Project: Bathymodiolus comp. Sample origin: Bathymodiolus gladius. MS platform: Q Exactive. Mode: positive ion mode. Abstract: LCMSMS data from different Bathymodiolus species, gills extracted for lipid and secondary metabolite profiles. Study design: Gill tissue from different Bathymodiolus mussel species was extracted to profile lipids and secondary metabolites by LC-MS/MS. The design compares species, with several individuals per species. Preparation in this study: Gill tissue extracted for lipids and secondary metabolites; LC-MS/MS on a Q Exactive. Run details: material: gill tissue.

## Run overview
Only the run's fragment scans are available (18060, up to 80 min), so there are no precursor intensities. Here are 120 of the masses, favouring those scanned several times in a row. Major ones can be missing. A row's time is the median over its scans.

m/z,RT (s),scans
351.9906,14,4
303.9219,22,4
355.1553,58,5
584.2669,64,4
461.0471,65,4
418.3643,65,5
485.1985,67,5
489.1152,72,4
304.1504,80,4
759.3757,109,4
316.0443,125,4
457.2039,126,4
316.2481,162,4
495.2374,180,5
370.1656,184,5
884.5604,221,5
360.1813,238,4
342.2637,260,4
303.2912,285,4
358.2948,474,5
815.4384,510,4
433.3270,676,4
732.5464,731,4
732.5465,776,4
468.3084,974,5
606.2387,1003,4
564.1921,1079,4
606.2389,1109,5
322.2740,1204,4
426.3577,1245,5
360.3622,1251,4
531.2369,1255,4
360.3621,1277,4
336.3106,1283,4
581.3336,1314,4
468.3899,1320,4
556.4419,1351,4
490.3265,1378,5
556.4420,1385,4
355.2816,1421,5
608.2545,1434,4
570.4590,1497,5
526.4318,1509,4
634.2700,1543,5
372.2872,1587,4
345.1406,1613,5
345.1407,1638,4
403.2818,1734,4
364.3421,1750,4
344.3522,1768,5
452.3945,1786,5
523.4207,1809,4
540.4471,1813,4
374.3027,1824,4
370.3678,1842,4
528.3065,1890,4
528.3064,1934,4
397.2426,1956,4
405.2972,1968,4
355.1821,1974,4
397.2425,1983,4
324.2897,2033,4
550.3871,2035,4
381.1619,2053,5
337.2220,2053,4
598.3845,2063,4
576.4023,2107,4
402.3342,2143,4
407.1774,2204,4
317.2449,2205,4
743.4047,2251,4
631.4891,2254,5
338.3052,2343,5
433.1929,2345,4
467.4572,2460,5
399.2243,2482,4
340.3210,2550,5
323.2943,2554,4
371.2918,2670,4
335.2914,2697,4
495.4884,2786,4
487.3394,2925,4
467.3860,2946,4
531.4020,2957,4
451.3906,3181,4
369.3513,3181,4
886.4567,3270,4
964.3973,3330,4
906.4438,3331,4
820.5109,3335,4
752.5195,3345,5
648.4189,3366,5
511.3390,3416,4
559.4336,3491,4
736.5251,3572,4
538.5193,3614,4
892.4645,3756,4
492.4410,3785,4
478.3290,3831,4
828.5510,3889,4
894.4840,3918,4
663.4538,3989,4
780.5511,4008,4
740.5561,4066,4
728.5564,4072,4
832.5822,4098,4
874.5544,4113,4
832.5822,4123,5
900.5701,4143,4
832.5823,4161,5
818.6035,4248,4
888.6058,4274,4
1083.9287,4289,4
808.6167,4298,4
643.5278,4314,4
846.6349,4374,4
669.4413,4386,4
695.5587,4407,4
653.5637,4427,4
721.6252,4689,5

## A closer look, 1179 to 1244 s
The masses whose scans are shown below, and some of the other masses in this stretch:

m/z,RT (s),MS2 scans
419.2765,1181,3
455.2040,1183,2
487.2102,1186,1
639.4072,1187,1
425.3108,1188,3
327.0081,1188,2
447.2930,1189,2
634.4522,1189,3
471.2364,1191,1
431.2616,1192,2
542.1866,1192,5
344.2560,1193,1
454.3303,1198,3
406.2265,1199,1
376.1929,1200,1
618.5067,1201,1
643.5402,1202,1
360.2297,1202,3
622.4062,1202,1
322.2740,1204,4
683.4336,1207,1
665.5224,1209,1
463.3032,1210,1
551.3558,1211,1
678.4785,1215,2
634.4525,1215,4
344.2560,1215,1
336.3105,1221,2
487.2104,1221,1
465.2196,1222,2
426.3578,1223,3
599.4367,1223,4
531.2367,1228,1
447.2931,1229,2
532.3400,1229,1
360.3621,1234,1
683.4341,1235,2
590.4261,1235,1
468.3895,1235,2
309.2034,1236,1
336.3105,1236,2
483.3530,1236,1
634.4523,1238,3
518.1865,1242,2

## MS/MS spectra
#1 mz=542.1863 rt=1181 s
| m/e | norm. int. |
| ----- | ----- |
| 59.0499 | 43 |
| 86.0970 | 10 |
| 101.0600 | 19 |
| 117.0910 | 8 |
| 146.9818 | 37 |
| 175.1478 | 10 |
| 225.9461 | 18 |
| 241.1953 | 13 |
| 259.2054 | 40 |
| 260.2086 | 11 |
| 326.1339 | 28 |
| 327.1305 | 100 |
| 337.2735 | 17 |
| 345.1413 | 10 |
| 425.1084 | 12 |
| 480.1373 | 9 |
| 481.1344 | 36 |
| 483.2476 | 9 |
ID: Fragments with one fitting formula: 117.0910 C6H13O2+, 101.0600 C5H9O2+, 86.0970 C5H12N+.

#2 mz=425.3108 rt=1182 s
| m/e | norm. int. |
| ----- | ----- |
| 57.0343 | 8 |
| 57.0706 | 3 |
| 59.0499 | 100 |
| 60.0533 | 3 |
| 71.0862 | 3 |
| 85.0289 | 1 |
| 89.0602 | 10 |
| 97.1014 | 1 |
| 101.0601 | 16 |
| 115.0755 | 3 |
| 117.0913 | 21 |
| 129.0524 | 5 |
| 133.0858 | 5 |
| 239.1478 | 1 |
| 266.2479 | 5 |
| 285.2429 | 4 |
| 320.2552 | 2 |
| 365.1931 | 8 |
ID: Likely PPG (7), CC(O)COC(C)COC(C)COC(C)COC(C)COC(C)COC(C)CO (C21H44O8, [M+H]+). Class: Organooxygen compounds.
Assigned peaks: 57.0343 C3H5O+; 59.0499 C3H7O+; 89.0602 C4H9O2+ from *COC(C)CO; 101.0601 C5H9O2+; 117.0913 C6H13O2+; 133.0858 C6H13O3+
Ranked candidates for C21H44O8 [M+H]+: PPG (7), CC(O)COC(C)COC(C)COC(C)COC(C)COC(C)COC(C)CO, p=70%; something else, p=30%

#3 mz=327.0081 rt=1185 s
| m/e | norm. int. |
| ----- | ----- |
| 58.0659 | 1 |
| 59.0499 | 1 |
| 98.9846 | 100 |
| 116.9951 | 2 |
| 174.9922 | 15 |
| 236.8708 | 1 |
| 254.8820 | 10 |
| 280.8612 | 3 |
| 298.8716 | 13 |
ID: Tentative composition C9H19Cl3O4P+.

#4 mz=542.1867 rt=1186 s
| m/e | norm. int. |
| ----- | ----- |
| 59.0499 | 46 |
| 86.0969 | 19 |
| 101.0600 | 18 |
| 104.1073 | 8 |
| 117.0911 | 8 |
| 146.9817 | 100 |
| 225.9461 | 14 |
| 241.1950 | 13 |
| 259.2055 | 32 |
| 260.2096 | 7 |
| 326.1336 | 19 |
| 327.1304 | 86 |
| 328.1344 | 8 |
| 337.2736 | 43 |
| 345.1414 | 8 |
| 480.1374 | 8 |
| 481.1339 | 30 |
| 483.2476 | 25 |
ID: Fragments with one fitting formula: 117.0911 C6H13O2+, 104.1073 C5H14NO+, 101.0600 C5H9O2+, 86.0969 C5H12N+.

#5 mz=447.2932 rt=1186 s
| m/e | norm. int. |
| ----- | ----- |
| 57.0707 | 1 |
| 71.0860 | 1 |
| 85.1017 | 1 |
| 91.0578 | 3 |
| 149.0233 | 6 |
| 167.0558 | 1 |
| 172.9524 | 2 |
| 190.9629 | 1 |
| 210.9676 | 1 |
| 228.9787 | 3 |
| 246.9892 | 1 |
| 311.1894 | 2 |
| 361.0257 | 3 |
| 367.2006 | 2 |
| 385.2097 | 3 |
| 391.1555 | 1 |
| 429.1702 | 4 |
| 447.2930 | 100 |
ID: The ion is C21H44NaO8+. This ion alone may not settle the call.

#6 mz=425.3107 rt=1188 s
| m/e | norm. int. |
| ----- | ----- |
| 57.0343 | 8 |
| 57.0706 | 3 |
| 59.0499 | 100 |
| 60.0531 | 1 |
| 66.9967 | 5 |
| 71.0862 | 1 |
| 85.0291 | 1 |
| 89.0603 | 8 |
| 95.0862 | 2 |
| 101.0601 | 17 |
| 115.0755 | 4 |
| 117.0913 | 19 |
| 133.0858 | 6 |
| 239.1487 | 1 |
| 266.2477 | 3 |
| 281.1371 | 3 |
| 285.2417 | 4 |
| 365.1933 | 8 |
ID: Likely PPG (7), CC(O)COC(C)COC(C)COC(C)COC(C)COC(C)COC(C)CO (C21H44O8, [M+H]+). Class: Organooxygen compounds.
Assigned peaks: 57.0343 C3H5O+; 59.0499 C3H7O+; 89.0603 C4H9O2+ from *COC(C)CO; 101.0601 C5H9O2+; 117.0913 C6H13O2+; 133.0858 C6H13O3+
Ranked candidates for C21H44O8 [M+H]+: PPG (7), CC(O)COC(C)COC(C)COC(C)COC(C)COC(C)COC(C)CO, p=71%; something else, p=29%

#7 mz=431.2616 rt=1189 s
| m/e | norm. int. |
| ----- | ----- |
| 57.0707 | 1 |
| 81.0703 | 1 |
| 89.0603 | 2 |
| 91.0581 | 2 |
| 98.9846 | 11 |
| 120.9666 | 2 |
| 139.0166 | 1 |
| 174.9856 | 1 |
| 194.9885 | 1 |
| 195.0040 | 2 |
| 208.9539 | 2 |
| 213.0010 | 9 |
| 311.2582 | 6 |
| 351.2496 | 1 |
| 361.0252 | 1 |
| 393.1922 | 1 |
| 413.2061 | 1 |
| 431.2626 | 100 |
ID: Ion C20H40NaO8+, likely [M+Na]+ of C20H40O8; structure open. Class: Carboxylic acids and derivatives. This ion alone may not settle the call.
Assigned peaks: 57.0707 C4H9+; 81.0703 C6H9+; 89.0603 C4H9O2+; 311.2582 C19H35O3+; 431.2626 precursor

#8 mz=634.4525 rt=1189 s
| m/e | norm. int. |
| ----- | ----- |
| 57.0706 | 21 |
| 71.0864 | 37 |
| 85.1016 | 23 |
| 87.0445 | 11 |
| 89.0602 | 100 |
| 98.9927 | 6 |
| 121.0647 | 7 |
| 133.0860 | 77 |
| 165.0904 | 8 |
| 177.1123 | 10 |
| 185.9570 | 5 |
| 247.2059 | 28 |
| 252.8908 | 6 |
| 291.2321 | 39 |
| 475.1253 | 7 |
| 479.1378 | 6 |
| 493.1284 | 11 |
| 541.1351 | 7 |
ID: [M+NH4]+ of C33H60O10; best candidate, uncertain: Nonoxynol-9, CCCCCCCCCc1ccc(OCCOCCOCCOCCOCCOCCOCCOCCOCCO)cc1.
Assigned peaks: 57.0706 C4H9+; 71.0864 C5H11+; 85.1016 C6H13+; 87.0445 C4H7O2+; 89.0602 C4H9O2+; 121.0647 C8H9O+; 133.0860 C6H13O3+; 177.1123 C8H17O4+; 247.2059 C17H27O+; 291.2321 C19H31O2+
Ranked candidates for C33H60O10 [M+NH4]+: Nonoxynol-9, CCCCCCCCCc1ccc(OCCOCCOCCOCCOCCOCCOCCOCCOCCO)cc1, p=52%; CCCCCCC(C)(C)c1ccc(OCCOCCOCCOCCOCCOCCOCCOCCOCCO)cc1, p=8%; CCC(C)CC(C)(CC)c1ccc(OCCOCCOCCOCCOCCOCCOCCOCCOCCO)cc1, p=6%; CCC(C)CCC(CC)c1ccc(OCCOCCOCCOCCOCCOCCOCCOCCOCCO)cc1, p=6%; something else, p=28%

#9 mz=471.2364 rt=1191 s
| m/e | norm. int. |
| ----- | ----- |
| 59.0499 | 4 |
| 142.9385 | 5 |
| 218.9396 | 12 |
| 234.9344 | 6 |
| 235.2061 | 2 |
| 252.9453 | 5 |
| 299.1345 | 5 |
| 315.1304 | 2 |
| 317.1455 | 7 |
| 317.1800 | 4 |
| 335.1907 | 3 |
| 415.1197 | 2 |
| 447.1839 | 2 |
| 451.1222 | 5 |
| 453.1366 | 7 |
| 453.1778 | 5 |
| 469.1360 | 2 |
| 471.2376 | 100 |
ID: Unassigned.

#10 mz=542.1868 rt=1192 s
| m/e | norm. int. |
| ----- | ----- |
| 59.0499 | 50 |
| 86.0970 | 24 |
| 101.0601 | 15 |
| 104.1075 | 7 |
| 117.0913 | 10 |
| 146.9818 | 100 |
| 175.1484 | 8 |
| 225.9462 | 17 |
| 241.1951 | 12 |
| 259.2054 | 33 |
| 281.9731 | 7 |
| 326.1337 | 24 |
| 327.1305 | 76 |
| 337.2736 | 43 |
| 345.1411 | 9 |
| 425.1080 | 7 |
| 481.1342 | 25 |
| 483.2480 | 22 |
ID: Fragments with one fitting formula: 117.0913 C6H13O2+, 104.1075 C5H14NO+, 101.0601 C5H9O2+, 86.0970 C5H12N+.

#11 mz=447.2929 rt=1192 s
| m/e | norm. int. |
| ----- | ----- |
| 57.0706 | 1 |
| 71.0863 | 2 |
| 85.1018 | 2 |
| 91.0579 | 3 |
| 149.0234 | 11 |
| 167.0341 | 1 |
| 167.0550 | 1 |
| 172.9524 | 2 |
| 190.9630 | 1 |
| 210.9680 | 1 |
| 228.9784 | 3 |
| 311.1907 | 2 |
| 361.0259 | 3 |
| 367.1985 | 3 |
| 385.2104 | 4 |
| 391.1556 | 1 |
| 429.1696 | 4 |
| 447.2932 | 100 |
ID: The ion is C21H44NaO8+. This ion alone may not settle the call.

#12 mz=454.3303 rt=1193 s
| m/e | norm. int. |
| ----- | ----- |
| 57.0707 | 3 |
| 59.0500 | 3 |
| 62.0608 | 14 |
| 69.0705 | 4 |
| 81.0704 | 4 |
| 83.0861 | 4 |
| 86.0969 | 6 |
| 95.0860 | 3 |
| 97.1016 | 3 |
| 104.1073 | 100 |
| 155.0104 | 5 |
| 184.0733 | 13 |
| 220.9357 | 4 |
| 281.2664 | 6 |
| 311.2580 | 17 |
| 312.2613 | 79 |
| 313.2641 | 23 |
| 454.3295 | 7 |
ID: A weak lead: LPC O-14:0, C22H48NO6P, [M+H]+.
Assigned peaks: 62.0608 C2H8NO+; 81.0704 C6H9+; 86.0969 C5H12N+; 104.1073 C5H14NO+; 155.0104 C3H8O5P+; 184.0733 C5H15NO4P+; 454.3295 precursor

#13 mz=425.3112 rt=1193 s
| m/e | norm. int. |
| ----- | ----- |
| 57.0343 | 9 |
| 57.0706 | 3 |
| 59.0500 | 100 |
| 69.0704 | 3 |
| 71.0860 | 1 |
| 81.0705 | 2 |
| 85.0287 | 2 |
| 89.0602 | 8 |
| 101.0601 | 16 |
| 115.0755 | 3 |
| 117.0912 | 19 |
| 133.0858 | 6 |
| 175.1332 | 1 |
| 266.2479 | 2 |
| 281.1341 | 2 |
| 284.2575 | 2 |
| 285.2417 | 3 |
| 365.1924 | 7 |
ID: Likely PPG (7), CC(O)COC(C)COC(C)COC(C)COC(C)COC(C)COC(C)CO (C21H44O8, [M+H]+). Class: Organooxygen compounds.
Assigned peaks: 57.0343 C3H5O+; 59.0500 C3H7O+; 89.0602 C4H9O2+ from *COC(C)CO; 101.0601 C5H9O2+; 117.0912 C6H13O2+; 133.0858 C6H13O3+
Ranked candidates for C21H44O8 [M+H]+: PPG (7), CC(O)COC(C)COC(C)COC(C)COC(C)COC(C)COC(C)CO, p=71%; something else, p=29%

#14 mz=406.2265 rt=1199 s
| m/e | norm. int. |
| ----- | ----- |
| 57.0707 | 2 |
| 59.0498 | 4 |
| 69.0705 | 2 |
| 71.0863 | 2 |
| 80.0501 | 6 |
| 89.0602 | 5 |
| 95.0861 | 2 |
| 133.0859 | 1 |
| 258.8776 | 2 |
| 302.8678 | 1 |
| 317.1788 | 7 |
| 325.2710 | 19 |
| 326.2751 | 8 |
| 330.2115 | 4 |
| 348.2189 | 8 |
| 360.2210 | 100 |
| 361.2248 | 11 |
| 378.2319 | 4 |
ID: Formula candidates: C19H36NO6S+ 0.17. Mass differences fit CH2O2 to 360.2210. Fragments with one fitting formula: 89.0602 C4H9O2+, 80.0501 C5H6N+.

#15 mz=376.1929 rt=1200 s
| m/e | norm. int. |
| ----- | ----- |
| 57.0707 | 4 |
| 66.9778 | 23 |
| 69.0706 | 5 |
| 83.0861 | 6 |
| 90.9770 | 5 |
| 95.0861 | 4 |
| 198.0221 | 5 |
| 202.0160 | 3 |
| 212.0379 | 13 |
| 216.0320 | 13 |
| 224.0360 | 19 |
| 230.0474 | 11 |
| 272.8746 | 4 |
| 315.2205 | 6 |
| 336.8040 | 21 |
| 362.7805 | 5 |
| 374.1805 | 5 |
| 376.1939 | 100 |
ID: Fragments with one fitting formula: 95.0861 C7H11+, 83.0861 C6H11+, 69.0706 C5H9+.

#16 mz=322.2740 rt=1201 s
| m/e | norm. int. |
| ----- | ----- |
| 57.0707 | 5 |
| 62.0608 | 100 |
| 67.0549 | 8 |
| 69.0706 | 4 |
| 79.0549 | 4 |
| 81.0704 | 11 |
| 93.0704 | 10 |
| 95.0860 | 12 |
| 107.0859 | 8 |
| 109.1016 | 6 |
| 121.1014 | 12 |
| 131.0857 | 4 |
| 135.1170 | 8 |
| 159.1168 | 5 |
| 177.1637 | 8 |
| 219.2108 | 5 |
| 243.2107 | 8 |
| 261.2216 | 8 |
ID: A weak lead: NAE 18:3, C20H35NO2, [M+H]+.
Assigned peaks: 57.0707 C4H9+; 62.0608 C2H8NO+; 67.0549 C5H7+; 69.0706 C5H9+; 79.0549 C6H7+; 81.0704 C6H9+; 93.0704 C7H9+; 95.0860 C7H11+; 107.0859 C8H11+; 109.1016 C8H13+; 121.1014 C9H13+; 131.0857 C10H11+; 135.1170 C10H15+; 159.1168 C12H15+; 177.1637 C13H21+; 219.2108 C16H27+; 243.2107 C18H27+; 261.2216 C18H29O+ (loss of C2H7NO)

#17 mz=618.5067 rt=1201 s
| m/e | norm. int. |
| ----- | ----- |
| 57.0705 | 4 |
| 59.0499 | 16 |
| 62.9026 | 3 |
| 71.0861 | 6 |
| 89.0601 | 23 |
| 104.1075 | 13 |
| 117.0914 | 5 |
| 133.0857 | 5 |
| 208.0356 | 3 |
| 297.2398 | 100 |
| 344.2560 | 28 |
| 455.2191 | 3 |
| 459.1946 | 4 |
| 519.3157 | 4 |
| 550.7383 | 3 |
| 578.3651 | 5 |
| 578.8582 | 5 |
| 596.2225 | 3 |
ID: Fragments with one fitting formula: 104.1075 C5H14NO+, 89.0601 C4H9O2+, 71.0861 C5H11+. Commonly read as 89.0601 (polyethylene glycol unit), though other structures fit.

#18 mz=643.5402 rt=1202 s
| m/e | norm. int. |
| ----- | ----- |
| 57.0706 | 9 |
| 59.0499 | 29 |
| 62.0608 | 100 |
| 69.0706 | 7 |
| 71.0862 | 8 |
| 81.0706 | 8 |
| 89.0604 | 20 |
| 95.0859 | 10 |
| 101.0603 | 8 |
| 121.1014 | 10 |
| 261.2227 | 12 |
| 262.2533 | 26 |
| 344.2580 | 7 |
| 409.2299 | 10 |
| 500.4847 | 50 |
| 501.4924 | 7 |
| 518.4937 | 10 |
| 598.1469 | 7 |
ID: Appears at about the same time as scan 16, and together they fit one molecule, C20H35NO2, as [M+H]+ there and [2M+H]+ here. So this ion is probably C40H71N2O4+.
Assigned peaks: 57.0706 C4H9+; 59.0499 C3H7O+; 62.0608 C2H8NO+; 69.0706 C5H9+; 71.0862 C5H11+; 81.0706 C6H9+; 95.0859 C7H11+; 101.0603 C5H9O2+; 121.1014 C9H13+; 261.2227 C18H29O+; 262.2533 C18H32N+; 500.4847 C34H62NO+; 518.4937 C34H64NO2+

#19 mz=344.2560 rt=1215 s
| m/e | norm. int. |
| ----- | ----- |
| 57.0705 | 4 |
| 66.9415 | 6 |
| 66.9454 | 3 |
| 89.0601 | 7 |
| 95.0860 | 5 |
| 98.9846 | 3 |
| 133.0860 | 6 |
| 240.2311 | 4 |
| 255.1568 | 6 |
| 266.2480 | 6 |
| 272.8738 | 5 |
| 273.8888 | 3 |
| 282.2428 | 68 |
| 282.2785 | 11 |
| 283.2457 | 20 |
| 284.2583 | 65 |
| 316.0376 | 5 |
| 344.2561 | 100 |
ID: The ion is C20H35NNaO2+. This ion alone may not settle the call.

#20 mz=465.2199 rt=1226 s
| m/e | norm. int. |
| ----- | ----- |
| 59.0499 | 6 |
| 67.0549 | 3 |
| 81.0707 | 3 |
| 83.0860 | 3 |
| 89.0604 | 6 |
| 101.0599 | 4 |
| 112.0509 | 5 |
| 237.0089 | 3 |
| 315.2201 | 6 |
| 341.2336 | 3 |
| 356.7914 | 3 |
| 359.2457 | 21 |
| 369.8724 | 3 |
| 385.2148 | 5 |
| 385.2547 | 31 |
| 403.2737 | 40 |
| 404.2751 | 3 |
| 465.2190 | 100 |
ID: Mass differences fit HPO3 to 385.2547. Fragments with one fitting formula: 112.0509 C4H6N3O+, 101.0599 C5H9O2+, 89.0604 C4H9O2+, 83.0860 C6H11+, 67.0549 C5H7+.

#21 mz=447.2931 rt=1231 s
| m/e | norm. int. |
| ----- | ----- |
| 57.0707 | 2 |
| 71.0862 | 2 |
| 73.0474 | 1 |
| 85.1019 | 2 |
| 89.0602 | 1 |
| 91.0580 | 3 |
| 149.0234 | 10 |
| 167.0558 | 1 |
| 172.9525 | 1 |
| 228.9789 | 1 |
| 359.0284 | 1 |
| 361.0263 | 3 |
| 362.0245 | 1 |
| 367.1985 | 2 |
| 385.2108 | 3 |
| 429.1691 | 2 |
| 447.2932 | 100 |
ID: The ion is C21H44NaO8+. This ion alone may not settle the call.

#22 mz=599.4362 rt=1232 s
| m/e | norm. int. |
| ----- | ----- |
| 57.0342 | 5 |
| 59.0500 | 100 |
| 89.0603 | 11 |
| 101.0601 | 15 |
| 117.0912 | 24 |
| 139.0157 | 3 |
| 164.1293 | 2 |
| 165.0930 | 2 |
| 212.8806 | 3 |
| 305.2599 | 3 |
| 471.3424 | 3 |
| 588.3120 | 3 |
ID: [M+H]+ of C30H62O11; a weak lead is CC(O)COC(C)COC(C)COC(C)COC(C)COCC(C)OCC(C)OCC(C)OCC(C)OCC(C)O or something close to it. Class: Organooxygen compounds.
Assigned peaks: 57.0342 C3H5O+; 59.0500 C3H7O+; 89.0603 C4H9O2+; 101.0601 C5H9O2+; 117.0912 C6H13O2+

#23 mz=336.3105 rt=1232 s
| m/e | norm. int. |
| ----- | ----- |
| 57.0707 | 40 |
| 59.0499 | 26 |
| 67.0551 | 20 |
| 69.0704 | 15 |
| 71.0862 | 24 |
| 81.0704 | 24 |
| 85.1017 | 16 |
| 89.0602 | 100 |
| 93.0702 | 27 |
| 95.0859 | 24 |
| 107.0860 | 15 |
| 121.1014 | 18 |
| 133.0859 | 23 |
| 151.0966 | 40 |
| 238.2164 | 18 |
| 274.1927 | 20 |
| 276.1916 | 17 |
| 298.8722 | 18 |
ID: [M+NH4]+ of C18H38O4; a weak lead is Triethylene Glycol Monododecyl Ether, CCCCCCCCCCCCOCCOCCOCCO or something close to it. This scan alone may not settle the call.
Assigned peaks: 57.0707 C4H9+; 59.0499 C3H7O+; 67.0551 C5H7+; 69.0704 C5H9+; 71.0862 C5H11+; 81.0704 C6H9+; 85.1017 C6H13+; 93.0702 C7H9+; 95.0859 C7H11+; 107.0860 C8H11+; 121.1014 C9H13+; 151.0966 C6H15O4+; 238.2164 C15H28NO+
Ranked candidates for C18H38O4 [M+NH4]+: Triethylene Glycol Monododecyl Ether, CCCCCCCCCCCCOCCOCCOCCO, p=35%; something else, p=65%

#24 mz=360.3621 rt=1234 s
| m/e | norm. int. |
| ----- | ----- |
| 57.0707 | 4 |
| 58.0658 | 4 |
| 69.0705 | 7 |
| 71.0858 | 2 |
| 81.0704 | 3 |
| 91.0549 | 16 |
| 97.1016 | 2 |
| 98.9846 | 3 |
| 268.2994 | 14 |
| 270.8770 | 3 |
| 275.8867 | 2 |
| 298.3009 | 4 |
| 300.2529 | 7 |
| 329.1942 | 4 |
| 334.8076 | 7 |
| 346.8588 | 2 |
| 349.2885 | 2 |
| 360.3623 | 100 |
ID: The ion is C25H46N+.

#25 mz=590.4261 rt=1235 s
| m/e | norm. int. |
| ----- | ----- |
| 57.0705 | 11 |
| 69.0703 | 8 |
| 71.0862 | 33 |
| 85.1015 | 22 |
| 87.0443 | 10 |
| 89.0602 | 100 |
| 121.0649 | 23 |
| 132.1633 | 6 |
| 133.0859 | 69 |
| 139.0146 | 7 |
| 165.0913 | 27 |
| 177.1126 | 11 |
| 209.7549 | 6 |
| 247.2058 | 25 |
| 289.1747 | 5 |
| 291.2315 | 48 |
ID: [M+NH4]+ of C31H56O9; a weak lead is CCCCCCCCCc1ccc(OCCOCCOCCOCCOCCOCCOCCOCCO)cc1 or something close to it. Class: Phenol ethers.
Assigned peaks: 57.0705 C4H9+; 69.0703 C5H9+; 71.0862 C5H11+; 85.1015 C6H13+; 87.0443 C4H7O2+; 121.0649 C8H9O+; 165.0913 C10H13O2+; 247.2058 C17H27O+
Ranked candidates for C31H56O9 [M+NH4]+: CCCCCCCCCc1ccc(OCCOCCOCCOCCOCCOCCOCCOCCO)cc1, p=42%; CCCCCCC(C)(C)c1ccc(OCCOCCOCCOCCOCCOCCOCCOCCO)cc1, p=7%; CCC(C)CCC(CC)c1ccc(OCCOCCOCCOCCOCCOCCOCCOCCO)cc1, p=3%; something else, p=48%

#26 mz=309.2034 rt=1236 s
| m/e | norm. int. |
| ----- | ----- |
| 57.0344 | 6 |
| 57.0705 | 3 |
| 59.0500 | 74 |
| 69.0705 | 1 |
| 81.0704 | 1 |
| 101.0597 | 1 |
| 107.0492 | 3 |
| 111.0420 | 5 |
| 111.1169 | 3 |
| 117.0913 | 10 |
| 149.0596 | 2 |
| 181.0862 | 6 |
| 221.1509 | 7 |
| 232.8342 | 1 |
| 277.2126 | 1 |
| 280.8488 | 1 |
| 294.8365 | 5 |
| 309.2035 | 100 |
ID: [M+Na]+ of C16H30O4; best candidate, uncertain: 2,2,4-Trimethyl-1,3-pentadienol diisobutyrate, CC(C)C(=O)OCC(C)(C)C(OC(=O)C(C)C)C(C)C.
Assigned peaks: 57.0344 C3H5O+; 59.0500 C3H7O+; 111.0420 C4H8NaO2+; 117.0913 C6H13O2+; 221.1509 C12H22NaO2+ (loss of C4H8O2); 309.2035 precursor
Ranked candidates for C16H30O4 [M+Na]+: 2,2,4-Trimethyl-1,3-pentadienol diisobutyrate, CC(C)C(=O)OCC(C)(C)C(OC(=O)C(C)C)C(C)C, p=52%; something else, p=48%

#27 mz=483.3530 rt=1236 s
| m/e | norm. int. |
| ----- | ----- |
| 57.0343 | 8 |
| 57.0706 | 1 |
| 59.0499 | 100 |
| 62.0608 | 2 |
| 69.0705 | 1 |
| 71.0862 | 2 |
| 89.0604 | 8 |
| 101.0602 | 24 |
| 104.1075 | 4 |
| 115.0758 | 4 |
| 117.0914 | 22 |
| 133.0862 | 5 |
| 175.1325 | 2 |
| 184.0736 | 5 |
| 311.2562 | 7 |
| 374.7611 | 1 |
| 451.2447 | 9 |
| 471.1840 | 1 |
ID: [M+H]+ of C24H50O9; probably PPG (8), CC(O)COC(C)COC(C)COC(C)COC(C)COC(C)COC(C)COC(C)CO or a near isomer. Class: Organooxygen compounds.
Assigned peaks: 57.0343 C3H5O+; 59.0499 C3H7O+; 89.0604 C4H9O2+; 101.0602 C5H9O2+; 115.0758 C6H11O2+; 117.0914 C6H13O2+; 133.0862 C6H13O3+
Ranked candidates for C24H50O9 [M+H]+: PPG (8), CC(O)COC(C)COC(C)COC(C)COC(C)COC(C)COC(C)COC(C)CO, p=21%; CC(O)COC(C)COC(C)COC(C)COCC(C)OCC(C)OCC(C)OCC(C)O, p=13%; something else, p=66%

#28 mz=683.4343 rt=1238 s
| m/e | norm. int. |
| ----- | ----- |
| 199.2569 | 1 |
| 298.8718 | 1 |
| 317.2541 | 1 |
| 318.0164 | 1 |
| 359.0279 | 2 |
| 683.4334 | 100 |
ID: The ion is C35H64NaO11+. This ion alone may not settle the call.

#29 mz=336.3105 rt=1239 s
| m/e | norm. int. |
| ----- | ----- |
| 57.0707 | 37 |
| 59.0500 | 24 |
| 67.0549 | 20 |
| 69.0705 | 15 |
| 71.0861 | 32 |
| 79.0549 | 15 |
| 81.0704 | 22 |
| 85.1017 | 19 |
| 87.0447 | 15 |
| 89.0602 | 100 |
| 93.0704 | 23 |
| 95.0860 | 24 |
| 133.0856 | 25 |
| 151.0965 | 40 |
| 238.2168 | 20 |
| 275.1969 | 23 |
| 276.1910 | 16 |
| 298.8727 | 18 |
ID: Tentative composition C18H42NO4+.
Assigned peaks: 57.0707 C4H9+; 59.0500 C3H7O+; 67.0549 C5H7+; 69.0705 C5H9+; 71.0861 C5H11+; 79.0549 C6H7+; 81.0704 C6H9+; 85.1017 C6H13+; 87.0447 C4H7O2+; 93.0704 C7H9+; 95.0860 C7H11+; 151.0965 C6H15O4+; 238.2168 C15H28NO+

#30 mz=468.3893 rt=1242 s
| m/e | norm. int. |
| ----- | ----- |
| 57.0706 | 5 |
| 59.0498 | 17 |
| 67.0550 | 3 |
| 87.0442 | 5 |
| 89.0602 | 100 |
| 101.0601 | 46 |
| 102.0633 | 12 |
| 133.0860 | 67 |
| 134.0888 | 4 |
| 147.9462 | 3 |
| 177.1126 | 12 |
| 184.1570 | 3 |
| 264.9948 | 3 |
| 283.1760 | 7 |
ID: Ion C24H54NO7+, likely [M+NH4]+ of C24H50O7; structure open. Class: Organooxygen compounds.
Assigned peaks: 57.0706 C4H9+; 59.0498 C3H7O+; 87.0442 C4H7O2+; 101.0601 C5H9O2+; 283.1760 C12H27O7+
Ranked candidates for C24H50O7 [M+NH4]+: Hexaethylene glycol monododecyl ether, CCCCCCCCCCCCOCCOCCOCCOCCOCCOCCO, p=52%; something else, p=48%

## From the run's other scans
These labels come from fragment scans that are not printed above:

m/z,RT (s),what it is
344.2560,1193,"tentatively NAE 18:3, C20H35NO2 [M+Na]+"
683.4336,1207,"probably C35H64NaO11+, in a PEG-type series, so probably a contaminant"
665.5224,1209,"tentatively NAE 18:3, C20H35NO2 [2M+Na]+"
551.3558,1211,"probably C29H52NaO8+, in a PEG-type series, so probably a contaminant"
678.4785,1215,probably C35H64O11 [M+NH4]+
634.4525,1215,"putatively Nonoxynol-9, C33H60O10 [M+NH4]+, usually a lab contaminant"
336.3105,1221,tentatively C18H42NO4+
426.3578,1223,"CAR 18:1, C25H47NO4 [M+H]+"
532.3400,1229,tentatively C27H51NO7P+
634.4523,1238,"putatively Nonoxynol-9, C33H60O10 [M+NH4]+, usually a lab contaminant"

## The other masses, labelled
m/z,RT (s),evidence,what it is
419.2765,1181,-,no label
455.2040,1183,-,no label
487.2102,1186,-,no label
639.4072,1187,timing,"probably [M+Na]+ of the molecule that gives 634.4522 (tentatively Nonoxynol-9), usually a lab contaminant"
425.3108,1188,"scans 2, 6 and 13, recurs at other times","likely PPG (7), C21H44O8 [M+H]+, usually a lab contaminant (perhaps background, or a peak's tail)"
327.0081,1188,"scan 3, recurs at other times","tentatively C9H19Cl3O4P+ (perhaps background, or a peak's tail)"
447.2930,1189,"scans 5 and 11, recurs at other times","probably C21H44NaO8+ (perhaps background, or a peak's tail)"
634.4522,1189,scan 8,"tentatively Nonoxynol-9, C33H60O10 [M+NH4]+, usually a lab contaminant"
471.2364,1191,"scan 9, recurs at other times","no label (perhaps background, or a peak's tail)"
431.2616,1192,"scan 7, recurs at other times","probably C20H40O8 [M+Na]+ (perhaps background, or a peak's tail)"
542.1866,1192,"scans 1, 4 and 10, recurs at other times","no label (perhaps background, or a peak's tail)"
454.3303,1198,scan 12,"tentatively LPC O-14:0, C22H48NO6P [M+H]+"
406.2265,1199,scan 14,no label
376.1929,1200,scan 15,no label
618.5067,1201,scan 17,no label
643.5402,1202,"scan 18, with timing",probably [2M+H]+ of the molecule that gives 322.2740 (tentatively NAE 18:3)
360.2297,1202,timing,probably [M+K]+ of the molecule that gives 322.2740 (tentatively NAE 18:3)
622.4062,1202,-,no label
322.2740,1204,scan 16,"tentatively NAE 18:3, C20H35NO2 [M+H]+"
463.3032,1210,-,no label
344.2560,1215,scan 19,probably C20H35NNaO2+
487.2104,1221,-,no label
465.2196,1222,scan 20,no label
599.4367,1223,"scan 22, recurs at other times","tentatively CC(O)COC(C)COC(C)COC(C)COC(C)COCC(C)OCC(C)OCC(C)OCC(C)OCC(C)O or an isomer, C30H62O11 [M+H]+, usually a lab contaminant (perhaps background, or a peak's tail)"
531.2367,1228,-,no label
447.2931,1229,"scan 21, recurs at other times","probably C21H44NaO8+ (perhaps background, or a peak's tail)"
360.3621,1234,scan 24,probably C25H46N+
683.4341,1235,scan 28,"probably C35H64NaO11+, in a PEG-type series, so probably a contaminant"
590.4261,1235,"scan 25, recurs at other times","tentatively CCCCCCCCCc1ccc(OCCOCCOCCOCCOCCOCCOCCOCCO)cc1 or an isomer, C31H56O9 [M+NH4]+, usually a lab contaminant (perhaps background, or a peak's tail)"
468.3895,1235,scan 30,"probably C24H50O7 [M+NH4]+, in a PEG-type series, so probably a contaminant"
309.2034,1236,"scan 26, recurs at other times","tentatively 2,2,4-Trimethyl-1,3-pentadienol diisobutyrate, C16H30O4 [M+Na]+, usually a lab contaminant (perhaps background, or a peak's tail)"
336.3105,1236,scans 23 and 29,"tentatively Triethylene Glycol Monododecyl Ether or an isomer, C18H38O4 [M+NH4]+, usually a lab contaminant"
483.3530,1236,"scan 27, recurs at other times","likely PPG (8) or an isomer, C24H50O9 [M+H]+, usually a lab contaminant (perhaps background, or a peak's tail)"
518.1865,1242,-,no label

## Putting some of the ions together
- At 1189 s, 2 masses probably come from one molecule, tentatively Nonoxynol-9 (C33H60O10), usually a lab contaminant: 634.4522 [M+NH4]+ and 639.4072 [M+Na]+.
- At 1204 s, 3 masses probably come from one molecule, tentatively NAE 18:3 (C20H35NO2): 322.2740 [M+H]+, 360.2297 [M+K]+ and 643.5402 [2M+H]+.